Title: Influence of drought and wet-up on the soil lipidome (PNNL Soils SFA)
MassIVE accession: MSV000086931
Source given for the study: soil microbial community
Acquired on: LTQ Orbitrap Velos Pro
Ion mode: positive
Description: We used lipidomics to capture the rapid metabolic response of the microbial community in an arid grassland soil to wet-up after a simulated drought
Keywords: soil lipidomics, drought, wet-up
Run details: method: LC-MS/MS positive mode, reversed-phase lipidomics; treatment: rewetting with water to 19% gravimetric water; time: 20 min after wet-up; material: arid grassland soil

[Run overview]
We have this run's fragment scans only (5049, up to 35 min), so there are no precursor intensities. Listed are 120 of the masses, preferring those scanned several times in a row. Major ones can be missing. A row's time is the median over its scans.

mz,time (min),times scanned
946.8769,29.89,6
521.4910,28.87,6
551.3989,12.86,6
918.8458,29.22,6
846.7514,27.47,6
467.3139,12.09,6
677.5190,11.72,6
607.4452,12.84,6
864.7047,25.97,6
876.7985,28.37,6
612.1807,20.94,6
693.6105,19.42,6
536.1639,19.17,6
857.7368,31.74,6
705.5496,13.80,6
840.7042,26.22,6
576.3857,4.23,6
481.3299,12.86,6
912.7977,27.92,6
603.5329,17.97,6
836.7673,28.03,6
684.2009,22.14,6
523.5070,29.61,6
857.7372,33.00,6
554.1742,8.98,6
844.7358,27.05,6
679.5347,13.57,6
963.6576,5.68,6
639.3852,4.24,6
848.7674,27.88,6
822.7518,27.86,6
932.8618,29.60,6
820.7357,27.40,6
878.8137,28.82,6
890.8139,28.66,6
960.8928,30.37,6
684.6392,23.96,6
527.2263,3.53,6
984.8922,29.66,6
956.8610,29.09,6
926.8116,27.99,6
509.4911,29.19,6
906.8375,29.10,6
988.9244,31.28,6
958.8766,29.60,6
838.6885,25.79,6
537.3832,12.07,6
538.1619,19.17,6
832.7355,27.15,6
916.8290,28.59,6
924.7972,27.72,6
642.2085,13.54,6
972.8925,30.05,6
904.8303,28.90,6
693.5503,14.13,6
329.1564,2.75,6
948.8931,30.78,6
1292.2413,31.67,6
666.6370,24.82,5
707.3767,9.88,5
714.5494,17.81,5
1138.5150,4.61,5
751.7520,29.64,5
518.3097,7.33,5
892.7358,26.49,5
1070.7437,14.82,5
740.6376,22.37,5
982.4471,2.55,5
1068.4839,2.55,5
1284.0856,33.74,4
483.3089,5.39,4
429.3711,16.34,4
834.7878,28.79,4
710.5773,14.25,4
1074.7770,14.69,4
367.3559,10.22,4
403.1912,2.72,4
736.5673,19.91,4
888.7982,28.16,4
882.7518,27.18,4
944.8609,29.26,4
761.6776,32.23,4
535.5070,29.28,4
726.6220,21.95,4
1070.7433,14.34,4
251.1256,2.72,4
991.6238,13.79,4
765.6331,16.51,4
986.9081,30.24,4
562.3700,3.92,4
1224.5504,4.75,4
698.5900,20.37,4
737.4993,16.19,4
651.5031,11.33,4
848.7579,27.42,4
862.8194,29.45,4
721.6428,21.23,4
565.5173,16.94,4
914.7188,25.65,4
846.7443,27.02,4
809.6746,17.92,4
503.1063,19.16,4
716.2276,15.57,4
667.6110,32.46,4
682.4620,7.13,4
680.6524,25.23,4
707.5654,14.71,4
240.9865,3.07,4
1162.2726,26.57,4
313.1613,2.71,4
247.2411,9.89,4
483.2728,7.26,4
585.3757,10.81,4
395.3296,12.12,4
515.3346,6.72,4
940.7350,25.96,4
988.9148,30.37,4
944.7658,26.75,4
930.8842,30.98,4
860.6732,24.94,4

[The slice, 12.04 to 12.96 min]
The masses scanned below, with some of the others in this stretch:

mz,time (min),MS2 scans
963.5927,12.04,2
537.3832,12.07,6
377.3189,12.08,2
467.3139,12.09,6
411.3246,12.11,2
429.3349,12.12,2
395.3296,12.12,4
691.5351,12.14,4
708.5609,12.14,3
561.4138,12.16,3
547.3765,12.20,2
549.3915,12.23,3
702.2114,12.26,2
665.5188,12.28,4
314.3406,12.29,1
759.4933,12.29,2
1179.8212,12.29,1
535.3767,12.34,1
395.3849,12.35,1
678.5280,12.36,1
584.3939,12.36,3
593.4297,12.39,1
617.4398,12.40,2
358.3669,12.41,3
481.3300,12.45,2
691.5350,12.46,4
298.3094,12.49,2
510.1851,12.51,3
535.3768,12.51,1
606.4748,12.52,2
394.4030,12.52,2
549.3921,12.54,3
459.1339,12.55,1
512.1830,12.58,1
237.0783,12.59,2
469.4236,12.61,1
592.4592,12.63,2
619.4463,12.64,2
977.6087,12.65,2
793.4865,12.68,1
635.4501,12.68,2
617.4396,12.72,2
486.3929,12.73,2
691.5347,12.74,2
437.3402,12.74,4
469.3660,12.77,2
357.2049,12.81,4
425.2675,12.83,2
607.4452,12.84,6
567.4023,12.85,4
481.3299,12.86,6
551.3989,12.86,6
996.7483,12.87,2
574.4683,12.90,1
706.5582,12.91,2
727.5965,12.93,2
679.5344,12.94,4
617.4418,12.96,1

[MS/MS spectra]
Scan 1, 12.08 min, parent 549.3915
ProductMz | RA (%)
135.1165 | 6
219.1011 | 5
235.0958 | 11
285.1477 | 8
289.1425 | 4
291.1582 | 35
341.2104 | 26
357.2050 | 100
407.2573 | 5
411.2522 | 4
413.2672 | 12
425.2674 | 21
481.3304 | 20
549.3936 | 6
Ion formula probably C36H53O4+. Confidence 0.79.
Annotated peaks:
549.3936 precursor
481.3304 C31H45O4+
425.2674 C27H37O4+
413.2672 C26H37O4+
411.2522 C26H35O4+
407.2573 C27H35O3+
357.2050 C22H29O4+
341.2104 C22H29O3+
291.1582 C17H23O4+
289.1425 C17H21O4+
285.1477 C18H21O3+
235.0958 C13H15O4+
219.1011 C13H15O3+
135.1165 C10H15+

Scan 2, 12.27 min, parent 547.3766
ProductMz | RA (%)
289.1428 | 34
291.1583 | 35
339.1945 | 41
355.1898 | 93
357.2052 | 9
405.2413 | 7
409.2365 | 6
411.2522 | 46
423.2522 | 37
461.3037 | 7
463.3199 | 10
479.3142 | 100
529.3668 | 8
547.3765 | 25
Ion formula probably C36H51O4+. This ion alone may not settle the call. Confidence 0.79.
Annotated peaks:
547.3765 precursor
529.3668 C36H49O3+
479.3142 C31H43O4+
463.3199 C31H43O3+
461.3037 C31H41O3+
423.2522 C27H35O4+
411.2522 C26H35O4+
409.2365 C26H33O4+
405.2413 C27H33O3+
357.2052 C22H29O4+
355.1898 C22H27O4+
339.1945 C22H27O3+
291.1583 C17H23O4+
289.1428 C17H21O4+

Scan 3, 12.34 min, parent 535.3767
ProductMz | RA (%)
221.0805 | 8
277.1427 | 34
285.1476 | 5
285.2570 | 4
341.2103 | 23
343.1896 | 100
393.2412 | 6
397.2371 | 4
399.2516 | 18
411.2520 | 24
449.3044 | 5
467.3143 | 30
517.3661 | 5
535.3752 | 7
Ion formula probably C35H51O4+. Confidence 0.76.
Annotated peaks:
535.3752 precursor
517.3661 C35H49O3+
467.3143 C30H43O4+
449.3044 C30H41O3+
411.2520 C26H35O4+
399.2516 C25H35O4+
397.2371 C25H33O4+
393.2412 C26H33O3+
343.1896 C21H27O4+
341.2103 C22H29O3+
285.1476 C18H21O3+
277.1427 C16H21O4+
221.0805 C12H13O4+

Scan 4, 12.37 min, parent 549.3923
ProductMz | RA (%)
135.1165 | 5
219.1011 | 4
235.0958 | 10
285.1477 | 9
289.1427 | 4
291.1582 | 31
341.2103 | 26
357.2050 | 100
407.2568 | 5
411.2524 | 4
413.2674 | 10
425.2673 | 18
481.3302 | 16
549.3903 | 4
Ion formula probably C36H53O4+. Confidence 0.79.
Annotated peaks:
549.3903 precursor
481.3302 C31H45O4+
425.2673 C27H37O4+
413.2674 C26H37O4+
411.2524 C26H35O4+
407.2568 C27H35O3+
357.2050 C22H29O4+
341.2103 C22H29O3+
291.1582 C17H23O4+
289.1427 C17H21O4+
285.1477 C18H21O3+
235.0958 C13H15O4+
219.1011 C13H15O3+
135.1165 C10H15+

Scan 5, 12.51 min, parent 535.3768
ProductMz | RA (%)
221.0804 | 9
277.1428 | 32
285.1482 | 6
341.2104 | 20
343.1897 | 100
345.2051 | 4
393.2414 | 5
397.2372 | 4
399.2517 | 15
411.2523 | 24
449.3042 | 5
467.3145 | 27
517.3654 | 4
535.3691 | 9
Ion formula probably C35H51O4+. Confidence 0.76.
Annotated peaks:
517.3654 C35H49O3+
467.3145 C30H43O4+
449.3042 C30H41O3+
411.2523 C26H35O4+
399.2517 C25H35O4+
397.2372 C25H33O4+
393.2414 C26H33O3+
345.2051 C21H29O4+
343.1897 C21H27O4+
341.2104 C22H29O3+
285.1482 C18H21O3+
277.1428 C16H21O4+
221.0804 C12H13O4+

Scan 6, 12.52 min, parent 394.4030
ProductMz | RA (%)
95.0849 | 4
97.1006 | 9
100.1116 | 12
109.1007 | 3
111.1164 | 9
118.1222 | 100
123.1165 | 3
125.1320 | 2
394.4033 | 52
Ion formula probably C26H52NO+. Confidence 0.72.
Annotated peaks:
394.4033 precursor
118.1222 C6H16NO+
111.1164 C8H15+
100.1116 C6H14N+
97.1006 C7H13+
95.0849 C7H11+

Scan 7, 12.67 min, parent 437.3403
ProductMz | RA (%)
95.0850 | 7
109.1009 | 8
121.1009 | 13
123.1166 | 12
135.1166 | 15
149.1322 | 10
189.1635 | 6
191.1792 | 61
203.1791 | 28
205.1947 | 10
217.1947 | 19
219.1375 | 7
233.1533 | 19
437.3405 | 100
The ion is C30H45O2+. Confidence 1.00.
Annotated peaks:
437.3405 precursor
233.1533 C15H21O2+
219.1375 C14H19O2+
217.1947 C16H25+
205.1947 C15H25+
203.1791 C15H23+
191.1792 C14H23+
189.1635 C14H21+
149.1322 C11H17+
135.1166 C10H15+
123.1166 C9H15+
121.1009 C9H13+
109.1009 C8H13+
95.0850 C7H11+

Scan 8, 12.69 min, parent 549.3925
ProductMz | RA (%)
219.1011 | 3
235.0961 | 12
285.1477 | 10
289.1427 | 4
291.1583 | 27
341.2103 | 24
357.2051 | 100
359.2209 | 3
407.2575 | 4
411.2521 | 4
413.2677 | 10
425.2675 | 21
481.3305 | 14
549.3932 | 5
Ion formula probably C36H53O4+. Confidence 0.79.
Annotated peaks:
549.3932 precursor
481.3305 C31H45O4+
425.2675 C27H37O4+
413.2677 C26H37O4+
407.2575 C27H35O3+
357.2051 C22H29O4+
341.2103 C22H29O3+
291.1583 C17H23O4+
289.1427 C17H21O4+
285.1477 C18H21O3+
235.0961 C13H15O4+

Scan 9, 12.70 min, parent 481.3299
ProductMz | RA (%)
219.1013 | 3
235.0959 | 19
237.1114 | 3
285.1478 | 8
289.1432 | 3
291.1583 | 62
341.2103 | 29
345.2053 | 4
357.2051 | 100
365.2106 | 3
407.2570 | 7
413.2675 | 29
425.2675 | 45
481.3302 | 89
Ion formula probably C31H45O4+. Confidence 0.88.
Annotated peaks:
481.3302 precursor
425.2675 C27H37O4+
413.2675 C26H37O4+
407.2570 C27H35O3+
357.2051 C22H29O4+
345.2053 C21H29O4+
341.2103 C22H29O3+
291.1583 C17H23O4+
285.1478 C18H21O3+
235.0959 C13H15O4+

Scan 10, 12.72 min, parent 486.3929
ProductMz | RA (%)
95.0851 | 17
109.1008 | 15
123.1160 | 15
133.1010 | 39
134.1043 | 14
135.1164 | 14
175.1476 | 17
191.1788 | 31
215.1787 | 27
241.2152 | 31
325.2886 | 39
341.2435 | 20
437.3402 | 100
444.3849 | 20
Ion formula probably C31H52NO3+. Confidence 0.86.
Annotated peaks:
437.3402 C30H45O2+
325.2886 C24H37+
241.2152 C15H29O2+
215.1787 C16H23+
191.1788 C14H23+
175.1476 C13H19+
135.1164 C10H15+
133.1010 C10H13+
123.1160 C9H15+
109.1008 C8H13+
95.0851 C7H11+

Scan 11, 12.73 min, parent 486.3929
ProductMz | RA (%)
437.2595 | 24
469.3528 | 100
Ion formula probably C31H52NO3+. A better scan would help confirm this.

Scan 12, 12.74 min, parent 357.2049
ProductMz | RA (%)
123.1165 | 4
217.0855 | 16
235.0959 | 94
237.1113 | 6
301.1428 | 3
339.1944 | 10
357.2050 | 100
The ion is C22H29O4+. Possibly formed in the source. Confidence 1.00.
Annotated peaks:
357.2050 precursor
339.1944 C22H27O3+
237.1113 C13H17O4+
235.0959 C13H15O4+
217.0855 C13H13O3+
123.1165 C9H15+

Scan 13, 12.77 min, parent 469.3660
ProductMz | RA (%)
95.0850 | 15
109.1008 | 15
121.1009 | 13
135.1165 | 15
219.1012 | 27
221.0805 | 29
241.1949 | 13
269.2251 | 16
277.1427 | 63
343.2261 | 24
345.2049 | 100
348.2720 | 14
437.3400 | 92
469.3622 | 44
Ion formula probably C31H49O3+. Confidence 0.53.
Structure candidates for C31H48O3 [M+H]+, most likely first:
Abieslactone, COC1CCC2(C)C3CCC4(C)C(C(C)CC5C=C(C)C(=O)O5)CCC4(C)C3=CCC2C1(C)C 28%
other 72%
Annotated peaks:
469.3622 precursor
437.3400 C30H45O2+
343.2261 C22H31O3+
269.2251 C20H29+
241.1949 C18H25+
219.1012 C13H15O3+
135.1165 C10H15+
121.1009 C9H13+
109.1008 C8H13+
95.0850 C7H11+

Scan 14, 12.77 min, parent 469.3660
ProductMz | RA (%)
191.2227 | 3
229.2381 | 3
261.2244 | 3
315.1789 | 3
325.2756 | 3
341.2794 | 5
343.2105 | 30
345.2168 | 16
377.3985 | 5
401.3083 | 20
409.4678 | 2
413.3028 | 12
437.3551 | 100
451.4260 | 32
Ion formula probably C31H49O3+. This ion alone may not settle the call. Some main peaks are unassigned, so the spectrum may be mixed.

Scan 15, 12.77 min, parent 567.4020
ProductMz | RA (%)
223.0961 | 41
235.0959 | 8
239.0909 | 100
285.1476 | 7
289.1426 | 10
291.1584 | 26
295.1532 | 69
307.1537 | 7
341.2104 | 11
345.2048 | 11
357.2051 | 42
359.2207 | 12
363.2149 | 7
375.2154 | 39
[M+H]+ of C36H54O5; a weak lead is Furoadhyperforin B, CCC(C)C(=O)C12C(=O)C3=C(OC(C(C)(C)O)C3)C(CC=C(C)C)(CC(CC=C(C)C)C1(C)CCC=C(C)C)C2=O or something close to it. Confidence 0.52.
Annotated peaks:
375.2154 C22H31O5+
363.2149 C21H31O5+
359.2207 C22H31O4+
357.2051 C22H29O4+
345.2048 C21H29O4+
341.2104 C22H29O3+
307.1537 C17H23O5+
295.1532 C16H23O5+
291.1584 C17H23O4+
289.1426 C17H21O4+
285.1476 C18H21O3+
239.0909 C12H15O5+
235.0959 C13H15O4+
223.0961 C12H15O4+

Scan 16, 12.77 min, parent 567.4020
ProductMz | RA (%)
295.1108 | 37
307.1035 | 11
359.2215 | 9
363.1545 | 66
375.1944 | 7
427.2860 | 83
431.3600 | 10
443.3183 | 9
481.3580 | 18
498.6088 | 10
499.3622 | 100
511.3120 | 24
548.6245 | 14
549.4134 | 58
Ion formula probably C36H55O5+. A better scan would help confirm this. Some main peaks are unassigned, so the spectrum may be mixed.

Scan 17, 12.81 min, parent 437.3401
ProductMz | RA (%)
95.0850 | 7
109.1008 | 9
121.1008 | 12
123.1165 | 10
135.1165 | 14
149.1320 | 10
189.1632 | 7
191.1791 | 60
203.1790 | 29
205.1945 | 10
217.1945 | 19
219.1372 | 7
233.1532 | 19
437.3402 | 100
The ion is C30H45O2+. Confidence 1.00. Class: Prenol lipids.
Annotated peaks:
437.3402 precursor
233.1532 C15H21O2+
219.1372 C14H19O2+
217.1945 C16H25+
205.1945 C15H25+
203.1790 C15H23+
191.1791 C14H23+
189.1632 C14H21+
149.1320 C11H17+
135.1165 C10H15+
123.1165 C9H15+
121.1008 C9H13+
109.1008 C8H13+
95.0850 C7H11+

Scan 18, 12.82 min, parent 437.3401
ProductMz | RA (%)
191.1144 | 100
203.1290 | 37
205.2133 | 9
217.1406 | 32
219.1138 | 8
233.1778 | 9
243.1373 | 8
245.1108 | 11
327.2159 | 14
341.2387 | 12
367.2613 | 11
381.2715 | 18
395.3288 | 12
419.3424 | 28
The ion is C30H45O2+. A better scan would help confirm this. Some main peaks are unassigned, so the spectrum may be mixed.

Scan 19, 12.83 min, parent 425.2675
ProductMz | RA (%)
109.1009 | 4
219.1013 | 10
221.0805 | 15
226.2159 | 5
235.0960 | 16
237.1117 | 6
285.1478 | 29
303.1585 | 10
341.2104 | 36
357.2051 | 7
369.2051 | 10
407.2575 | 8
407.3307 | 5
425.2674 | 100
Ion formula probably C27H37O4+. Confidence 0.68.
Annotated peaks:
425.2674 precursor
407.2575 C27H35O3+
369.2051 C23H29O4+
357.2051 C22H29O4+
341.2104 C22H29O3+
303.1585 C18H23O4+
285.1478 C18H21O3+
237.1117 C13H17O4+
235.0960 C13H15O4+
221.0805 C12H13O4+
219.1013 C13H15O3+
109.1009 C8H13+

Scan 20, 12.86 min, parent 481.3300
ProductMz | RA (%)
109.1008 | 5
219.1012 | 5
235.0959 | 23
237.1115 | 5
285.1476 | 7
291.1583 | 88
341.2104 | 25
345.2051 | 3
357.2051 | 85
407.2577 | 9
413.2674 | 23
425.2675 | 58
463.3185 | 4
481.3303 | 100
Ion formula probably C31H45O4+. Confidence 0.88.
Annotated peaks:
481.3303 precursor
463.3185 C31H43O3+
425.2675 C27H37O4+
413.2674 C26H37O4+
407.2577 C27H35O3+
357.2051 C22H29O4+
341.2104 C22H29O3+
291.1583 C17H23O4+
285.1476 C18H21O3+
237.1115 C13H17O4+
235.0959 C13H15O4+
219.1012 C13H15O3+
109.1008 C8H13+

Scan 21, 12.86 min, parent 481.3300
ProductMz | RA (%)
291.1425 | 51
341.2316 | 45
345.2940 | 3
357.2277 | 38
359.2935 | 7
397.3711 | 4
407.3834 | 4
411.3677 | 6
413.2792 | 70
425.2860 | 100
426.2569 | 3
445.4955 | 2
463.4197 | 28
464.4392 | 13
Ion formula probably C31H45O4+. A better scan would help confirm this. Some main peaks are unassigned, so the spectrum may be mixed.

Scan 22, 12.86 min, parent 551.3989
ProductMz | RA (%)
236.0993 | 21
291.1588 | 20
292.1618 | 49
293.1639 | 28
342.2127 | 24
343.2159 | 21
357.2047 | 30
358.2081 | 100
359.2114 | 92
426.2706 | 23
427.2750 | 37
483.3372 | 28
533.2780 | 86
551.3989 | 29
Ion formula probably C36H53O4+. The selected precursor is its M+2 isotope peak.

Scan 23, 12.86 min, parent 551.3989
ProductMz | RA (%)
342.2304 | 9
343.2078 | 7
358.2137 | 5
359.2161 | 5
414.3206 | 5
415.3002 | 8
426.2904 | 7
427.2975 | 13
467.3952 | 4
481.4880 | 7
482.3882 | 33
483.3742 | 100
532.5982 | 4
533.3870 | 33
Ion formula probably C36H53O4+. The selected precursor is its M+2 isotope peak.

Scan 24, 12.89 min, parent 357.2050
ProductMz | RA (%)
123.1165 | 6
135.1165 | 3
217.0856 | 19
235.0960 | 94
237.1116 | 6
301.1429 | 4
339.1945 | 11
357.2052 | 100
The ion is C22H29O4+. Possibly formed in the source. Confidence 1.00.
Annotated peaks:
357.2052 precursor
339.1945 C22H27O3+
237.1116 C13H17O4+
235.0960 C13H15O4+
217.0856 C13H13O3+
123.1165 C9H15+

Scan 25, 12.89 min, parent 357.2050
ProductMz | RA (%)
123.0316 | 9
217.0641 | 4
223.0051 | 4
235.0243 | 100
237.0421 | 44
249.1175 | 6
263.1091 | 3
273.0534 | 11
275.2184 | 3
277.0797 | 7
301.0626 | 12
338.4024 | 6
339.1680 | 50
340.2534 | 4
The ion is C22H29O4+. A better scan would help confirm this. Some main peaks are unassigned, so the spectrum may be mixed.

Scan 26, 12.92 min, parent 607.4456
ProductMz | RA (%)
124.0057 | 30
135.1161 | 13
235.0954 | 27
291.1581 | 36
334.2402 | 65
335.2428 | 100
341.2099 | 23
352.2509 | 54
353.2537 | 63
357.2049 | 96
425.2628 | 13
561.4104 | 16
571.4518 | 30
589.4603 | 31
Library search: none. No confident formula. Fragments with one fitting formula: 135.1161 C10H15+.

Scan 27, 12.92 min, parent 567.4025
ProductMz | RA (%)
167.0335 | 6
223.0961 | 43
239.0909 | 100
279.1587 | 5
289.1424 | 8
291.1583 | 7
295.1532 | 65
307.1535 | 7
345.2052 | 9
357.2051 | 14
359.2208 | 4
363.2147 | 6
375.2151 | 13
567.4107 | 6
[M+H]+ of C36H54O5; a weak lead is Furoadhyperforin B, CCC(C)C(=O)C12C(=O)C3=C(OC(C(C)(C)O)C3)C(CC=C(C)C)(CC(CC=C(C)C)C1(C)CCC=C(C)C)C2=O or something close to it. Confidence 0.52. Class: Prenol lipids.
Annotated peaks:
375.2151 C22H31O5+
363.2147 C21H31O5+
357.2051 C22H29O4+
345.2052 C21H29O4+
307.1535 C17H23O5+
295.1532 C16H23O5+
291.1583 C17H23O4+
289.1424 C17H21O4+
279.1587 C16H23O4+
239.0909 C12H15O5+
223.0961 C12H15O4+
167.0335 C8H7O4+

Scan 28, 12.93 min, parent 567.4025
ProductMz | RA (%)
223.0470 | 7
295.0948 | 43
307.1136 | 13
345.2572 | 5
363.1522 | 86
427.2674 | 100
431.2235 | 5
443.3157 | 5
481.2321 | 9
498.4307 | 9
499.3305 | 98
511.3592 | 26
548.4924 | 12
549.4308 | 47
Ion formula probably C36H55O5+. A better scan would help confirm this. Some main peaks are unassigned, so the spectrum may be mixed.

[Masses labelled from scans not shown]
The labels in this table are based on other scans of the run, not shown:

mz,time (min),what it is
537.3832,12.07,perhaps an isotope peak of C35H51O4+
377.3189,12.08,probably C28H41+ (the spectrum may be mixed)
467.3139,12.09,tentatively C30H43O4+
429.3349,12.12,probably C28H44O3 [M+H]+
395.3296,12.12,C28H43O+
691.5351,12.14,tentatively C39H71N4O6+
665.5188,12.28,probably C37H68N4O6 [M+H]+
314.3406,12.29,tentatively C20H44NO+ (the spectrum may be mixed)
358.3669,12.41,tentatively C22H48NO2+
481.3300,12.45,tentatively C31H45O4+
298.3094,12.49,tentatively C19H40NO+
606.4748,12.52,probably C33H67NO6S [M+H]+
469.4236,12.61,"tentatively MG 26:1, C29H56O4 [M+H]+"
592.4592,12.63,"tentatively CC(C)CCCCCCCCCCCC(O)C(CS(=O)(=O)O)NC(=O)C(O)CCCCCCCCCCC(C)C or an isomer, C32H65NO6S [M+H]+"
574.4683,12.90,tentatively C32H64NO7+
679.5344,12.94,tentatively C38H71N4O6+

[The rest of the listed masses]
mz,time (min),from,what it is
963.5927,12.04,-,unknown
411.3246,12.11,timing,probably [M+H-H2O]+ of the molecule that gives 429.3349 (C28H44O3)
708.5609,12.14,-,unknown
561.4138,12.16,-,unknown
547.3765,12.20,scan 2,tentatively C36H51O4+
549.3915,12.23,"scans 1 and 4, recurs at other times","tentatively C36H53O4+ (perhaps background, or a peak's tail)"
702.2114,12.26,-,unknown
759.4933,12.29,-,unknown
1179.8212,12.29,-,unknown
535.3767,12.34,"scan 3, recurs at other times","tentatively C35H51O4+ (perhaps background, or a peak's tail)"
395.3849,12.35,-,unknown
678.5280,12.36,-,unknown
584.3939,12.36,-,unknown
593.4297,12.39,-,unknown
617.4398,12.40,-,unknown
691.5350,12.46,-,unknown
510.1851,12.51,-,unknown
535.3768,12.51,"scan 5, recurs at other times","tentatively C35H51O4+ (perhaps background, or a peak's tail)"
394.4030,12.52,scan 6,tentatively C26H52NO+
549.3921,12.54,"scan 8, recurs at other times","tentatively C36H53O4+ (perhaps background, or a peak's tail)"
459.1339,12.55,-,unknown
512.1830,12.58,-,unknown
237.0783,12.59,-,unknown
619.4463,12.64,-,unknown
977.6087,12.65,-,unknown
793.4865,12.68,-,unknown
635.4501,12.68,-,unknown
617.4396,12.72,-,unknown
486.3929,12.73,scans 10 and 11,tentatively C31H52NO3+
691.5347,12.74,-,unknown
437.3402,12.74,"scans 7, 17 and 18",C30H45O2+
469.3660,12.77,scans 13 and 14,tentatively C31H49O3+
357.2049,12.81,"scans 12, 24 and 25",C22H29O4+
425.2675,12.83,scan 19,tentatively C27H37O4+
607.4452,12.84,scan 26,unknown
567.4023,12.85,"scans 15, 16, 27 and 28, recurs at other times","tentatively Furoadhyperforin B or an isomer, C36H54O5 [M+H]+ (perhaps background, or a peak's tail)"
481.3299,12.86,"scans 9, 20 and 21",tentatively C31H45O4+
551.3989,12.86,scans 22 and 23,perhaps an isotope peak of C36H53O4+
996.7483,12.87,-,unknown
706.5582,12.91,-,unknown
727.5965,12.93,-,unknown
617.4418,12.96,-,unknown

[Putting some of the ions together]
- At 12.12 min, 2 masses probably come from one molecule, C28H44O3: 429.3349 [M+H]+ and 411.3246 [M+H-H2O]+.